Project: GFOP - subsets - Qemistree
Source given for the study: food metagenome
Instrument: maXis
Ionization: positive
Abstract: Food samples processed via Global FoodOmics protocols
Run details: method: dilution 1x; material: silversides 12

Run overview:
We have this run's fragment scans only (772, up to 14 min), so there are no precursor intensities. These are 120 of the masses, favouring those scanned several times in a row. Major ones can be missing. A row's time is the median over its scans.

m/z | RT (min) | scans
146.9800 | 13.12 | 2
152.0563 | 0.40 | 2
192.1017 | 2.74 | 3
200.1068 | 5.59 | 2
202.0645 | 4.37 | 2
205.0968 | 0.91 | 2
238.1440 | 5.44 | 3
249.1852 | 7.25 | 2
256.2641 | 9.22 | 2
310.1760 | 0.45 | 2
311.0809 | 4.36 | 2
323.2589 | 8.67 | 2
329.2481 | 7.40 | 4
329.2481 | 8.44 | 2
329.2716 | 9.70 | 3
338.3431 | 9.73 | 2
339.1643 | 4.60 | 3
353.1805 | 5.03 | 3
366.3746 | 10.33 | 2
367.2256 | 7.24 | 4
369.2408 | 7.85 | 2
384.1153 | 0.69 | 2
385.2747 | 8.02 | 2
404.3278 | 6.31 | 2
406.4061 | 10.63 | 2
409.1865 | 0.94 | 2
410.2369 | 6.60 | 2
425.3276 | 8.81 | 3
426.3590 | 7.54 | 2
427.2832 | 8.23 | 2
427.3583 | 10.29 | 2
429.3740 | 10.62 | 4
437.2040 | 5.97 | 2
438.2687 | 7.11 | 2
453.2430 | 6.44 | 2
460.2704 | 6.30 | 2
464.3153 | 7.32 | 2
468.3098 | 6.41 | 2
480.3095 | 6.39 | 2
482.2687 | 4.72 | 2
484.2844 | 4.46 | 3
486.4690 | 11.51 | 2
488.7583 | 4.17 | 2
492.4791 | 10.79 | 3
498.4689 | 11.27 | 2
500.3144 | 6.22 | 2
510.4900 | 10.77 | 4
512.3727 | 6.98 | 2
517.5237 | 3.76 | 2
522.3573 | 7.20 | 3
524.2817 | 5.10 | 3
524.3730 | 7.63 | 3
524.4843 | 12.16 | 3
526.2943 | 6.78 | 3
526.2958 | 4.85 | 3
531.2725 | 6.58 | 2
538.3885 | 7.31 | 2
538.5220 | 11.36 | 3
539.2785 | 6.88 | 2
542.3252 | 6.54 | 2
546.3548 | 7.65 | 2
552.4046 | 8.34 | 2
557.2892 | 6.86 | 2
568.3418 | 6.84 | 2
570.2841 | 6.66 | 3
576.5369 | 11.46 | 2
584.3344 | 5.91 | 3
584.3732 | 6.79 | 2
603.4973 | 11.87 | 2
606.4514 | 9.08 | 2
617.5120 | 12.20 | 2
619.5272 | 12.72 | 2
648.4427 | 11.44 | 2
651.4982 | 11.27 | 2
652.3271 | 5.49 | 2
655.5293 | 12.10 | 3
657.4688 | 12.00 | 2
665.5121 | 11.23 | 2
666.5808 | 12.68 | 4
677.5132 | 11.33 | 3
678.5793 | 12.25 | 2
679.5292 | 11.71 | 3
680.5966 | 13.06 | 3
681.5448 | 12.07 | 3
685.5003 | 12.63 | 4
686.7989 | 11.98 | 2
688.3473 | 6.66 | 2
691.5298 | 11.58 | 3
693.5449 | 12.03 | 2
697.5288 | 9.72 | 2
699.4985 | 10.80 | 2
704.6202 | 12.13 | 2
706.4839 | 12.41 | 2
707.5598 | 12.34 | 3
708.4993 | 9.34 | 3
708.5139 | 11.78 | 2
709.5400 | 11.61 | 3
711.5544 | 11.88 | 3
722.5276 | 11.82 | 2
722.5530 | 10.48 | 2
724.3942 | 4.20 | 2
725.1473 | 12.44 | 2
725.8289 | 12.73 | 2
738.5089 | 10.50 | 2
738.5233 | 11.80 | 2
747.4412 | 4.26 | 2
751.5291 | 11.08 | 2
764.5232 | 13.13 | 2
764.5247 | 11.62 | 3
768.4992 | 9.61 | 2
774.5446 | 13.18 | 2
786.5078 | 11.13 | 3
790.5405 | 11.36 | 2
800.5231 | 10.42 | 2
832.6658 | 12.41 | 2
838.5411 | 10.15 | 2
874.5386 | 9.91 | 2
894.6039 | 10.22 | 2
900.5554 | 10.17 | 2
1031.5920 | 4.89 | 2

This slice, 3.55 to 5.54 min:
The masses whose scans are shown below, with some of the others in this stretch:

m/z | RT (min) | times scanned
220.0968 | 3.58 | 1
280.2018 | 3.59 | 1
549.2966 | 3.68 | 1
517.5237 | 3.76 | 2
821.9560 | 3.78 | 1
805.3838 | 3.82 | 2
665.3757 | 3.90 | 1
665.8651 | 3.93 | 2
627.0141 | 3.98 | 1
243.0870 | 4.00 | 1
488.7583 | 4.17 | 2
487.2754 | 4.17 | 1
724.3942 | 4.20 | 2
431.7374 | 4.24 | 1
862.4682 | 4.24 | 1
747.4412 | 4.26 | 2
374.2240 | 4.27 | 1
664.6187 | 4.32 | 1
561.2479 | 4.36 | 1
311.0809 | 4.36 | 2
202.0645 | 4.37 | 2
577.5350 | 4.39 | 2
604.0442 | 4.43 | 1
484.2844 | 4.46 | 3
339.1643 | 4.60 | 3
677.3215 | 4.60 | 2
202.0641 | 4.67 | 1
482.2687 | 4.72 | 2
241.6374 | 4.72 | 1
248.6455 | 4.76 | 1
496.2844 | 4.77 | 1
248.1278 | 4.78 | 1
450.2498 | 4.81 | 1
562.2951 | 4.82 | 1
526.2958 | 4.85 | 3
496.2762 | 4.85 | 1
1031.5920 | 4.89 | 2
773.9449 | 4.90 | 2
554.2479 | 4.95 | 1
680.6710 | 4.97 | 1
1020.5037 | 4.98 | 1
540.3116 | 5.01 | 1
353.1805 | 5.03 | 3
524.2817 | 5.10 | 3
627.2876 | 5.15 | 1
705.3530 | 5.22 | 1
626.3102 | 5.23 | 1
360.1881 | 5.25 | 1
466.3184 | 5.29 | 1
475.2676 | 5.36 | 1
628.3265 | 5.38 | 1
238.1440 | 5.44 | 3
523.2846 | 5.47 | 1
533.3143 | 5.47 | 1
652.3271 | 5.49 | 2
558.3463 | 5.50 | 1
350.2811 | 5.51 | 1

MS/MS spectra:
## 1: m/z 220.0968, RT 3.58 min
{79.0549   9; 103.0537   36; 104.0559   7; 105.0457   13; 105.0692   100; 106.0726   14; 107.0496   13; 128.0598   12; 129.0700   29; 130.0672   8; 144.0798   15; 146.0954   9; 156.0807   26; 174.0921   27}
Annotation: The ion is C12H14NO3+. Confidence 0.99. Class: Carboxylic acids and derivatives.
Peaks:
- 79.0549 = C6H7+
- 103.0537 = C8H7+
- 105.0692 = C8H9+
- 107.0496 = C7H7O+
- 129.0700 = C10H9+ loss of C2H5NO3
- 144.0798 = C10H10N+ loss of C2H4O3
- 146.0954 = C10H12N+ loss of C2H2O3
- 156.0807 = C11H10N+ loss of CH2O2 + H2O
- 174.0921 = C11H12NO+ loss of CH2O2

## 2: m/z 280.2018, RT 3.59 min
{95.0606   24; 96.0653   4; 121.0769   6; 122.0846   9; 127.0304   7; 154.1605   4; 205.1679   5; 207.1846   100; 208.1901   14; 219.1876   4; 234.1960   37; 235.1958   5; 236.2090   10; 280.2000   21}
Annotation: C15H26N3O2+; most likely C15H25N3O2 as [M+H]+. No structure assigned. Confidence 0.91.
Ranked candidates for C15H25N3O2 [M+H]+:
- CCCCCCCCC1NC(C(=O)O)Cc2[nH]cnc21 (in silico) 18%
- CCCCCCCC1NC(C(=O)O)Cc2c1ncn2C (in silico) 4%
- not listed 78%
Peaks:
- 95.0606 = C5H7N2+
- 121.0769 = C7H9N2+
- 207.1846 = C13H23N2+ loss of C2H3NO2
- 234.1960 = C14H24N3+ loss of CH2O2
- 280.2000 = C15H26N3O2+ precursor

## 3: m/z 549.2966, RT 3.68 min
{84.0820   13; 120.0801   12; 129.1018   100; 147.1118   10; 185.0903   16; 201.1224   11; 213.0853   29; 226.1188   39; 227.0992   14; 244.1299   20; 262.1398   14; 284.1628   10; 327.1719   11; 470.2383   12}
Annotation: By mass alone: 147.1118 C6H15N2O2+, 120.0801 C8H10N+.

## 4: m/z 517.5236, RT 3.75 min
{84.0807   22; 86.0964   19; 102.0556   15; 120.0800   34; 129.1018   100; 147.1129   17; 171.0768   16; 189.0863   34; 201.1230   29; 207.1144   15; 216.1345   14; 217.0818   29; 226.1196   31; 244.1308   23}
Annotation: By mass alone: 120.0800 C8H10N+, 102.0556 C4H8NO2+, 86.0964 C5H12N+, 84.0807 C5H10N+. Often a marker: 120.0800 (phenylalanine immonium), 86.0964 (leucine or isoleucine immonium), 84.0807 (lysine or pipecolate immonium); isomers are possible.

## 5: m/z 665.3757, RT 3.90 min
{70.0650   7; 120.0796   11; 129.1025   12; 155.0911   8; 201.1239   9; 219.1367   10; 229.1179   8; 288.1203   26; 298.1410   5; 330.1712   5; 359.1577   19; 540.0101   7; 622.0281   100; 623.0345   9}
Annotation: By mass alone: 129.1025 C6H13N2O+, 70.0650 C4H8N+.

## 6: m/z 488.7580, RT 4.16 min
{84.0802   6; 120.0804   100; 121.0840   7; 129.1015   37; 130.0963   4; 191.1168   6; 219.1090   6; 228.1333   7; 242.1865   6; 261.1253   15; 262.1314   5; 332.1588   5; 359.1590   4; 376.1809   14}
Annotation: By mass alone: 120.0804 C8H10N+, 84.0802 C5H10N+. Often a marker: 120.0804 (phenylalanine immonium); isomers are possible.

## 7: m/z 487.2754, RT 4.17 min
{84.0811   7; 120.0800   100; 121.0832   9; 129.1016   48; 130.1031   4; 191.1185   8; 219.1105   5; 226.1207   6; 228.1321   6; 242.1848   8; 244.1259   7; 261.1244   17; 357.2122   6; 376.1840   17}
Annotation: By mass alone: 120.0800 C8H10N+, 84.0811 C5H10N+. Often a marker: 120.0800 (phenylalanine immonium); isomers are possible.

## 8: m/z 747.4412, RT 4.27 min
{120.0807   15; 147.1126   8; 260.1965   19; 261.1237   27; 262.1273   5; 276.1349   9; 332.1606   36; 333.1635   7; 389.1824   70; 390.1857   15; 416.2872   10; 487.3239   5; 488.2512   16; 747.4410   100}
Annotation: C36H59N8O9+; most likely C36H58N8O9 as [M+H]+. No structure assigned. Confidence 0.93. Class: Polypeptides.
Peaks:
- 120.0807 = C8H10N+
- 147.1126 = C6H15N2O2+
- 260.1965 = C12H26N3O3+
- 261.1237 = C14H17N2O3+
- 276.1349 = C14H18N3O3+
- 416.2872 = C19H38N5O5+
- 488.2512 = C24H34N5O6+
- 747.4410 = C36H59N8O9+ precursor

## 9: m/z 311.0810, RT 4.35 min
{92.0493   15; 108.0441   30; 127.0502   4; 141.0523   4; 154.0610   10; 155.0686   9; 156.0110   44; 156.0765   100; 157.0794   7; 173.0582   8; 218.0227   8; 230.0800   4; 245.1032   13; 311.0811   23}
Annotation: Likely Sulfadimethoxine, COc1cc(NS(=O)(=O)c2ccc(N)cc2)nc(OC)n1 (C12H14N4O4S, [M+H]+). Confidence 0.79. Class: Benzene and substituted derivatives.
Ranked candidates for C12H14N4O4S [M+H]+:
- Sulfadimethoxine, COc1cc(NS(=O)(=O)c2ccc(N)cc2)nc(OC)n1 79%
- sulphamoprine, COc1cc(OC)nc(NS(=O)(=O)c2ccc(N)cc2)n1 9%
- Sulfadoxine, COc1ncnc(NS(=O)(=O)c2ccc(N)cc2)c1OC 5%
- not listed 7%
Peaks:
- 92.0493 = C6H6N+ (*c1ccc(N)cc1)
- 108.0441 = C6H6NO+
- 154.0610 = C6H8N3O2+ (*Nc1cc(OC)nc(OC)n1)
- 156.0110 = C6H6NO2S+ (*S(=O)(=O)c1ccc(N)cc1)
- 156.0765 = C6H10N3O2+ (*Nc1cc(OC)nc(OC)n1)
- 218.0227 = C6H8N3O4S+ (*S(=O)(=O)Nc1cc(OC)nc(OC)n1)
- 245.1032 = C12H13N4O2+ loss of H2O2S
- 311.0811 = C12H15N4O4S+ precursor

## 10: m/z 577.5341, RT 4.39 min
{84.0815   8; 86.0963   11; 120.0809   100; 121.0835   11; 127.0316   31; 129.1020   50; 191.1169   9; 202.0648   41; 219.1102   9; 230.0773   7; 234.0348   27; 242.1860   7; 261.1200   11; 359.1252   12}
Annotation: By mass alone: 120.0809 C8H10N+, 86.0963 C5H12N+, 84.0815 C5H10N+. Often a marker: 120.0809 (phenylalanine immonium); isomers are possible.

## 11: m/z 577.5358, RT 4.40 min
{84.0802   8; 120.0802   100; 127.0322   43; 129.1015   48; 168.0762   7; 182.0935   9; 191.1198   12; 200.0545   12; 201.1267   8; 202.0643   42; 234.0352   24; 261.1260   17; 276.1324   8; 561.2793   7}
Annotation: By mass alone: 120.0802 C8H10N+, 84.0802 C5H10N+. Often a marker: 120.0802 (phenylalanine immonium); isomers are possible.

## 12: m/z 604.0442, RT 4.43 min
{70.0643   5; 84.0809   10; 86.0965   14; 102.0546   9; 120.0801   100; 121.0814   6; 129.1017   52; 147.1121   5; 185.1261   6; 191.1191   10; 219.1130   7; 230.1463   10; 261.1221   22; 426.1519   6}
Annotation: By mass alone: 147.1121 C6H15N2O2+, 120.0801 C8H10N+, 102.0546 C4H8NO2+, 86.0965 C5H12N+, 84.0809 C5H10N+, 70.0643 C4H8N+. Often a marker: 120.0801 (phenylalanine immonium); isomers are possible.

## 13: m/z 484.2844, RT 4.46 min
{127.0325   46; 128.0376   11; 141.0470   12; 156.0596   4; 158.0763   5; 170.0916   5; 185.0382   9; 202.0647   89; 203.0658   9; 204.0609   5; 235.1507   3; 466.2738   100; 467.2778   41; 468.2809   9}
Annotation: Mass differences fit H2O to 466.2738. Ranked ion formulas (unconfirmed): C24H42N3O5S+ 0.55. Top candidate: [M+H]+ of C24H41N3O5S. Assuming C24H42N3O5S+: assigned product ions: 466.2738 C24H40N3O4S+, 204.0609 C6H10N3O5+, 170.0916 C7H12N3O2+, 156.0596 C6H10N3S+, 141.0470 C6H9N2S+, 127.0325 C5H7N2S+.

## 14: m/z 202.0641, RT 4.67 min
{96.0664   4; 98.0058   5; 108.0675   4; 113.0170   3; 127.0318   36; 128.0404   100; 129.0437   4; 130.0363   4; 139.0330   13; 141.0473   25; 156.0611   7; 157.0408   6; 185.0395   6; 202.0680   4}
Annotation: [M+H]+ of C7H11N3O2S; best candidate, uncertain: Ovothiol A, Cn1cnc(S)c1CC(N)C(=O)O. Confidence 0.57. Class: Carboxylic acids and derivatives.
Ranked candidates for C7H11N3O2S [M+H]+:
- Ovothiol A, Cn1cnc(S)c1CC(N)C(=O)O 57%
- Cn1cnc(CC(N)C(=O)O)c1S 6%
- not listed 37%
Peaks:
- 98.0058 = C4H4NS+
- 127.0318 = C5H7N2S+ loss of C2H5NO2
- 139.0330 = C6H7N2S+ loss of CH5NO2
- 141.0473 = C6H9N2S+ loss of CH3NO2

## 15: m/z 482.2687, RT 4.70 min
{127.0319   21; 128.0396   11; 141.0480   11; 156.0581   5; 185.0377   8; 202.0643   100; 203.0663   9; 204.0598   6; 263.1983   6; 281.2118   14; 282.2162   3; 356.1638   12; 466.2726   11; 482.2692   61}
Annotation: Ranked ion formulas (unconfirmed): C24H40N3O5S+ 0.08.

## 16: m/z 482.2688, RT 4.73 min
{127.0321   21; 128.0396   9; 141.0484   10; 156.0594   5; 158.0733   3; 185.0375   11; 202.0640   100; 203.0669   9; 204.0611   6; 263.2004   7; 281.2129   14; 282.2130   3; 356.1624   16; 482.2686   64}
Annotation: Ranked ion formulas (unconfirmed): C24H40N3O5S+ 0.10.

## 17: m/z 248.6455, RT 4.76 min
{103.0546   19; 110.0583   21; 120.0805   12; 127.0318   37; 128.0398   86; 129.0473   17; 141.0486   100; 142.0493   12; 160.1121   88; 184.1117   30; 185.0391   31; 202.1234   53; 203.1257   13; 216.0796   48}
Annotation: No confident match or formula.

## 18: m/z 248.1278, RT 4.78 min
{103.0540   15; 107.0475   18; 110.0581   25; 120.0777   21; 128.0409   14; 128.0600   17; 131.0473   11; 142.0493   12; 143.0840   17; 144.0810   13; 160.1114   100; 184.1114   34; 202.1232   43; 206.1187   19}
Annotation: C14H18NO3+; most likely C14H17NO3 as [M+H]+. No structure assigned. Confidence 0.93. Class: Carboxylic acids and derivatives.
Ranked candidates for C14H17NO3 [M+H]+:
- 2-(4-oxopent-2-en-2-ylamino)-3-phenylpropanoic acid, CC(=O)C=C(C)NC(Cc1ccccc1)C(=O)O 44%
- not listed 56%
Peaks:
- 103.0540 = C8H7+
- 142.0493 = C6H8NO3+
- 144.0810 = C10H10N+
- 160.1114 = C11H14N+ loss of C3H4O3
- 184.1114 = C13H14N+ loss of CH2O2 + H2O
- 202.1232 = C13H16NO+ loss of CH2O2
- 206.1187 = C12H16NO2+ loss of C2H2O

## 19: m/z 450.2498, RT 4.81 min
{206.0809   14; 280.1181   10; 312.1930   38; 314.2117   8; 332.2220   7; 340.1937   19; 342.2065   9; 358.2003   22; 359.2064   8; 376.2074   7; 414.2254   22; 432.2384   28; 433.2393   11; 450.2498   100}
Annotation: Tentative composition C24H36NO7+. Confidence 0.88.
Peaks:
- 206.0809 = C11H12NO3+
- 280.1181 = C14H18NO5+
- 312.1930 = C17H28O5+•
- 314.2117 = C20H28NO2+
- 332.2220 = C20H30NO3+
- 342.2065 = C21H28NO3+
- 358.2003 = C21H28NO4+ loss of C3H8O3
- 414.2254 = C24H32NO5+ loss of 2 H2O
- 432.2384 = C24H34NO6+ loss of H2O
- 450.2498 = C24H36NO7+ precursor

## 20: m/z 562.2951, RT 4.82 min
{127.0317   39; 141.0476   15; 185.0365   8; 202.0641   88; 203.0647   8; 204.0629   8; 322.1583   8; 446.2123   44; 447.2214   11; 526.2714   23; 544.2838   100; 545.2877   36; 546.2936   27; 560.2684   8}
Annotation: Mass differences fit H2O to 544.2838, 2 H2O to 526.2714.

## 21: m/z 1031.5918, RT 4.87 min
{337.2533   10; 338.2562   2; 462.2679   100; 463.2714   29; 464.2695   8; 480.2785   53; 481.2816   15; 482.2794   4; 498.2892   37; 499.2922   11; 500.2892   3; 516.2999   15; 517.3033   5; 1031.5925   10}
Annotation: The ion is C52H91N2O14S2+. Confidence 1.00. Class: Steroids and steroid derivatives.
Peaks:
- 482.2794 = C22H44NO8S+
- 1031.5925 = C52H91N2O14S2+ precursor

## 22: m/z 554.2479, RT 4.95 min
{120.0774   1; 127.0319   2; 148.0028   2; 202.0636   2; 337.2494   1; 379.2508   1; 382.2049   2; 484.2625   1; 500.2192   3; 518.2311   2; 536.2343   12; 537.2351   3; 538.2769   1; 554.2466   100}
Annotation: Mass differences fit H2O to 536.2343.

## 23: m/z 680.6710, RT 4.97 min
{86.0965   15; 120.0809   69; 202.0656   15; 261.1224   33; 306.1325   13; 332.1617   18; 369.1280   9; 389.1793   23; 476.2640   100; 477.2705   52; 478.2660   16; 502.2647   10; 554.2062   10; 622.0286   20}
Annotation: By mass alone: 120.0809 C8H10N+, 86.0965 C5H12N+. Often a marker: 120.0809 (phenylalanine immonium), 86.0965 (leucine or isoleucine immonium); isomers are possible.

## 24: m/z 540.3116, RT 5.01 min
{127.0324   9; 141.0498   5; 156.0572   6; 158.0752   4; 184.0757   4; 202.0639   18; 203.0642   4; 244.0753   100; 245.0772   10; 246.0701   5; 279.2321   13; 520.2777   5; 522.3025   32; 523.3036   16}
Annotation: Ranked ion formulas (unconfirmed): C27H46N3O6S+ 0.09.

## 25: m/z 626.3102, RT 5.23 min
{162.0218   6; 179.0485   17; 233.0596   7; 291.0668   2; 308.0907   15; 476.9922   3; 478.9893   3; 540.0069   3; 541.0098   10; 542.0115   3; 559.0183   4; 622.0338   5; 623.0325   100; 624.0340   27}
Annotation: Tentative composition C30H48N3O9S+. Some main peaks are unassigned, so the spectrum may be mixed.

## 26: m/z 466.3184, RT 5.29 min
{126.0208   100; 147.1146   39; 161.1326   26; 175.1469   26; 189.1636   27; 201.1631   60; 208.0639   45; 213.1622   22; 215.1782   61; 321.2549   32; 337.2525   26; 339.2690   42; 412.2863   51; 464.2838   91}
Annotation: Tentative composition C26H44NO6+. Confidence 0.65. Class: Steroids and steroid derivatives.
Peaks:
- 161.1326 = C12H17+
- 175.1469 = C13H19+
- 189.1636 = C14H21+
- 201.1631 = C15H21+
- 213.1622 = C16H21+
- 215.1782 = C16H23+
- 337.2525 = C24H33O+
- 339.2690 = C24H35O+
- 412.2863 = C26H38NO3+ loss of 3 H2O

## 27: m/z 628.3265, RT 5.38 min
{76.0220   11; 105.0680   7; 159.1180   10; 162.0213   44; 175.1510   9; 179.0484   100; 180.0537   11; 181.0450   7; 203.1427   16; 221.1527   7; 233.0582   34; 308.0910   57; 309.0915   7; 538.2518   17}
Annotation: Tentative composition C30H50N3O9S+. Confidence 0.54. Class: Carboxylic acids and derivatives.
Ranked candidates for C30H49N3O9S [M+H]+:
- Leukotriene C3, CCCCCCCCC=CC=CC=CC(SCC(NC(=O)CCC(N)C(=O)O)C(=O)NCC(=O)O)C(O)CCCC(=O)O 23%
- not listed 77%
Peaks:
- 76.0220 = C2H6NS+
- 162.0213 = C5H8NO3S+
- 175.1510 = C10H23S+
- 181.0450 = C4H9N2O6+
- 203.1427 = C14H19O+
- 221.1527 = C14H21O2+
- 538.2518 = C30H38N2O5S+•

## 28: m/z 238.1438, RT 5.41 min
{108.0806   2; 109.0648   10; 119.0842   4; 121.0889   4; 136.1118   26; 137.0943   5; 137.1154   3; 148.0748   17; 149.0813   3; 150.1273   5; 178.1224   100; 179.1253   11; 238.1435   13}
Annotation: C13H20NO3+; most likely C13H19NO3 as [M+H]+. No structure assigned. Confidence 0.86.
Peaks:
- 109.0648 = C7H9O+
- 136.1118 = C9H14N+
- 148.0748 = C9H10NO+ loss of C4H10O2
- 150.1273 = C10H16N+ loss of C3H4O3
- 178.1224 = C11H16NO+ loss of C2H4O2
- 238.1435 = C13H20NO3+ precursor

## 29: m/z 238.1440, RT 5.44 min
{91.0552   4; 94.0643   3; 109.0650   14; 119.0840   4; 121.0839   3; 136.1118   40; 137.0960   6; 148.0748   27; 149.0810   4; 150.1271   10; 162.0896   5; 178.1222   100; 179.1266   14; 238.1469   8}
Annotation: C13H20NO3+; most likely C13H19NO3 as [M+H]+. No structure assigned. Confidence 0.85.
Peaks:
- 109.0650 = C7H9O+
- 136.1118 = C9H14N+
- 137.0960 = C9H13O+
- 148.0748 = C9H10NO+ loss of C4H10O2
- 150.1271 = C10H16N+ loss of C3H4O3
- 178.1222 = C11H16NO+ loss of C2H4O2

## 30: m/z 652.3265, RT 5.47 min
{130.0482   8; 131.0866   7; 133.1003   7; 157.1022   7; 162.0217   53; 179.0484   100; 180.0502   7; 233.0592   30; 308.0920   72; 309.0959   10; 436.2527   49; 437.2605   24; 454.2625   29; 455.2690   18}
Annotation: C32H50N3O9S+; most likely C32H49N3O9S as [M+H]+. No structure assigned. Confidence 0.83. Class: Carboxylic acids and derivatives.
Ranked candidates for C32H49N3O9S [M+H]+:
- CCC=CCC=CCC(O)C(C=CC=CC=CCCCCCC(=O)O)SCC(NC(=O)CCC(N)C(=O)O)C(=O)NCC(=O)O (in silico) 11%
- CCCCCCCc1ccc(CC=CC(SCC(NC(=O)CCC(N)C(=O)O)C(=O)NCC(=O)O)C(O)CCCC(=O)O)cc1 8%
- CCC=CCC(=O)CC(C=CCC=CCC=CCCCCCC(=O)O)SCC(NC(=O)CCC(N)C(=O)O)C(=O)NCC(=O)O 4%
- CCC=CCC=CC(CC(=O)CC=CCC=CCCCCCC(=O)O)SCC(NC(=O)CCC(N)C(=O)O)C(=O)NCC(=O)O 3%
- not listed 74%
Peaks:
- 133.1003 = C10H13+
- 162.0217 = C5H8NO3S+
- 454.2625 = C24H40NO5S+

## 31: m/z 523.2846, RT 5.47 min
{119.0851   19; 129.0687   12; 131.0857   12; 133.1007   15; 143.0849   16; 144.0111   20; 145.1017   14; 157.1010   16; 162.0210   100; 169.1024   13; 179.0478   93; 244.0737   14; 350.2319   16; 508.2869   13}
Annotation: C27H43N2O6S+; most likely C27H42N2O6S as [M+H]+. No structure assigned. Confidence 0.81. Class: Carboxylic acids and derivatives.
Ranked candidates for C27H42N2O6S [M+H]+:
- CCCCCCCc1ccccc1CC=CC(SCC(N)C(=O)NCC(=O)O)C(O)CCCC(=O)O 16%
- CCCCCCCc1ccc(CC=CC(SCC(N)C(=O)NCC(=O)O)C(O)CCCC(=O)O)cc1 14%
- CCCCCCCc1cccc(CC=CC(SCC(N)C(=O)NCC(=O)O)C(O)CCCC(=O)O)c1 5%
- not listed 65%
Peaks:
- 119.0851 = C9H11+
- 129.0687 = C10H9+
- 131.0857 = C10H11+
- 133.1007 = C10H13+
- 143.0849 = C11H11+
- 144.0111 = C5H6NO2S+
- 145.1017 = C11H13+
- 157.1010 = C12H13+
- 244.0737 = C17H10NO+
- 350.2319 = C20H32NO4+

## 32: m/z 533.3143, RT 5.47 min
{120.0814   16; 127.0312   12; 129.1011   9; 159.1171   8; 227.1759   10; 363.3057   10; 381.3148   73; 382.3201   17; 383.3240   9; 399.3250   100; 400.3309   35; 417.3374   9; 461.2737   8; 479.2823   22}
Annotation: Mass differences fit 3 H2O to 479.2823. By mass alone: 159.1171 C12H15+, 120.0814 C8H10N+. Often a marker: 120.0814 (phenylalanine immonium); isomers are possible.

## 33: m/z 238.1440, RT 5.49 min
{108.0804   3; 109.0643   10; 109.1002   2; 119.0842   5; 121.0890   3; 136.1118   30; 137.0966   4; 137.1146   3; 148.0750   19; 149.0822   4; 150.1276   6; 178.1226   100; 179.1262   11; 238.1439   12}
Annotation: C13H20NO3+; most likely C13H19NO3 as [M+H]+. No structure assigned. Confidence 0.89.
Peaks:
- 109.0643 = C7H9O+
- 136.1118 = C9H14N+
- 148.0750 = C9H10NO+ loss of C4H10O2
- 150.1276 = C10H16N+ loss of C3H4O3
- 178.1226 = C11H16NO+ loss of C2H4O2
- 238.1439 = C13H20NO3+ precursor

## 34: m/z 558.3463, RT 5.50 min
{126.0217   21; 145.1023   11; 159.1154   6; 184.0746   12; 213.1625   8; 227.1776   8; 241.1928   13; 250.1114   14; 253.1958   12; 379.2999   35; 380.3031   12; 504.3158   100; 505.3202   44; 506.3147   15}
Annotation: C29H52NO7S+; most likely C29H51NO7S as [M+H]+. No structure assigned. Confidence 0.89. Class: Steroids and steroid derivatives.
Ranked candidates for C29H51NO7S [M+H]+:
- CC(CCCC(C)C1CCC2C3C(O)CC4CC(O)CCC4(C)C3CC(O)C12C)C(=O)NCCS(=O)(=O)O 44%
- not listed 56%
Peaks:
- 126.0217 = C2H8NO3S+
- 213.1625 = C16H21+
- 227.1776 = C17H23+
- 250.1114 = C10H20NO4S+
- 253.1958 = C19H25+
- 504.3158 = C29H46NO4S+ loss of 3 H2O
- 506.3147 = C25H48NO7S+ loss of C4H4

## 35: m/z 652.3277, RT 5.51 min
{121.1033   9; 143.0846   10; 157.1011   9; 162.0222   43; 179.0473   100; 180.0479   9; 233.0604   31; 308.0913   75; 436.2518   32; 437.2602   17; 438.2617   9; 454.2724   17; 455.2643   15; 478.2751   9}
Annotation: C32H50N3O9S+; most likely C32H49N3O9S as [M+H]+. No structure assigned. Confidence 0.82. Class: Carboxylic acids and derivatives.
Ranked candidates for C32H49N3O9S [M+H]+:
- CCC=CCC=CCC(O)C(C=CC=CC=CCCCCCC(=O)O)SCC(NC(=O)CCC(N)C(=O)O)C(=O)NCC(=O)O (in silico) 11%
- CCCCCCCc1ccc(CC=CC(SCC(NC(=O)CCC(N)C(=O)O)C(=O)NCC(=O)O)C(O)CCCC(=O)O)cc1 8%
- CCC=CCC(=O)CC(C=CCC=CCC=CCCCCCC(=O)O)SCC(NC(=O)CCC(N)C(=O)O)C(=O)NCC(=O)O 4%
- CCC=CCC=CC(CC(=O)CC=CCC=CCCCCCC(=O)O)SCC(NC(=O)CCC(N)C(=O)O)C(=O)NCC(=O)O 3%
- not listed 74%
Peaks:
- 143.0846 = C11H11+
- 157.1011 = C12H13+
- 162.0222 = C5H8NO3S+

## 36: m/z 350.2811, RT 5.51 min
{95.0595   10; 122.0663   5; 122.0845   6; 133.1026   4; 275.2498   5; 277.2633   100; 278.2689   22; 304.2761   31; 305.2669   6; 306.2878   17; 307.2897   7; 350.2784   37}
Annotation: C20H36N3O2+; most likely C20H35N3O2 as [M+H]+. No structure assigned. Confidence 0.95.
Peaks:
- 95.0595 = C5H7N2+
- 275.2498 = C18H31N2+ loss of C2H5NO2
- 277.2633 = C18H33N2+ loss of C2H3NO2
- 304.2761 = C19H34N3+ loss of CH2O2
- 306.2878 = C19H36N3+ loss of CO2
- 350.2784 = C20H36N3O2+ precursor

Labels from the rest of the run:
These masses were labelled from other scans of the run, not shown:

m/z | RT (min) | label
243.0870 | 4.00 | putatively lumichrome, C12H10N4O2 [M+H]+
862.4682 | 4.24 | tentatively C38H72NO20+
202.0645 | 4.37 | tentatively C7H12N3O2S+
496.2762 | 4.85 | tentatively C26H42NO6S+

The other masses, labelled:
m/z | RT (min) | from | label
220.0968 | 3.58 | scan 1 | C12H14NO3+
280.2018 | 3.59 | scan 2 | probably C15H25N3O2 [M+H]+
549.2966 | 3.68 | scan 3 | unknown
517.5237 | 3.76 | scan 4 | unknown
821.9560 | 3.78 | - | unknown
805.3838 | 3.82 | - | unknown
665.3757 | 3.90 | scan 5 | unknown
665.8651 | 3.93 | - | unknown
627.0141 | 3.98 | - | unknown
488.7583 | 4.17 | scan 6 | unknown
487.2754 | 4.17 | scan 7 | unknown
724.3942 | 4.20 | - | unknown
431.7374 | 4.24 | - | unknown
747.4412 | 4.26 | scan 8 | probably C36H58N8O9 [M+H]+
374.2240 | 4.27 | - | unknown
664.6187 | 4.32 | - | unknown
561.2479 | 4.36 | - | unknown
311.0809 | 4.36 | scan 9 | likely Sulfadimethoxine, C12H14N4O4S [M+H]+, often an added standard
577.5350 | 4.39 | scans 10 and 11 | unknown
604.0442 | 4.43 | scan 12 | unknown
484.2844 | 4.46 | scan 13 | unknown
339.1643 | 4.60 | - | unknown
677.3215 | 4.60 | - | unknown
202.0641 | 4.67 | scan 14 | tentatively Ovothiol A, C7H11N3O2S [M+H]+
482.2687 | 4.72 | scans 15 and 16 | unknown
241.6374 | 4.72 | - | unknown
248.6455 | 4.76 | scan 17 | unknown
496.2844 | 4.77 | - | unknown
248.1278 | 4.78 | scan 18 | probably C14H17NO3 [M+H]+
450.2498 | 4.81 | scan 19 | tentatively C24H36NO7+
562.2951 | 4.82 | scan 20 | unknown
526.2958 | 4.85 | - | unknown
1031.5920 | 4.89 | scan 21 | C52H91N2O14S2+
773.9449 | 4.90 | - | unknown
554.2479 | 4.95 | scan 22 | unknown
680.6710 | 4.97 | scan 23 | unknown
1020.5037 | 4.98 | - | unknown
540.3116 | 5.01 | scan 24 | unknown
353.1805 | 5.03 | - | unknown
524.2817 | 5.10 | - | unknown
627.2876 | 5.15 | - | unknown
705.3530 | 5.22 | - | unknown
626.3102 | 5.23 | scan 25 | tentatively C30H48N3O9S+ (the spectrum may be mixed)
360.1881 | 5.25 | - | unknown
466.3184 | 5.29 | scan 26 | tentatively C26H44NO6+
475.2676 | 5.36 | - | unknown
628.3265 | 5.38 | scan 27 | tentatively C30H50N3O9S+
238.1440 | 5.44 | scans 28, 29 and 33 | probably C13H19NO3 [M+H]+
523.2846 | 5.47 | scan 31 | probably C27H42N2O6S [M+H]+
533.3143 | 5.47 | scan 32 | unknown
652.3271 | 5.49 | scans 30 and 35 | probably C32H49N3O9S [M+H]+
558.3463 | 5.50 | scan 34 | probably C29H51NO7S [M+H]+
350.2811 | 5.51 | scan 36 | probably C20H35N3O2 [M+H]+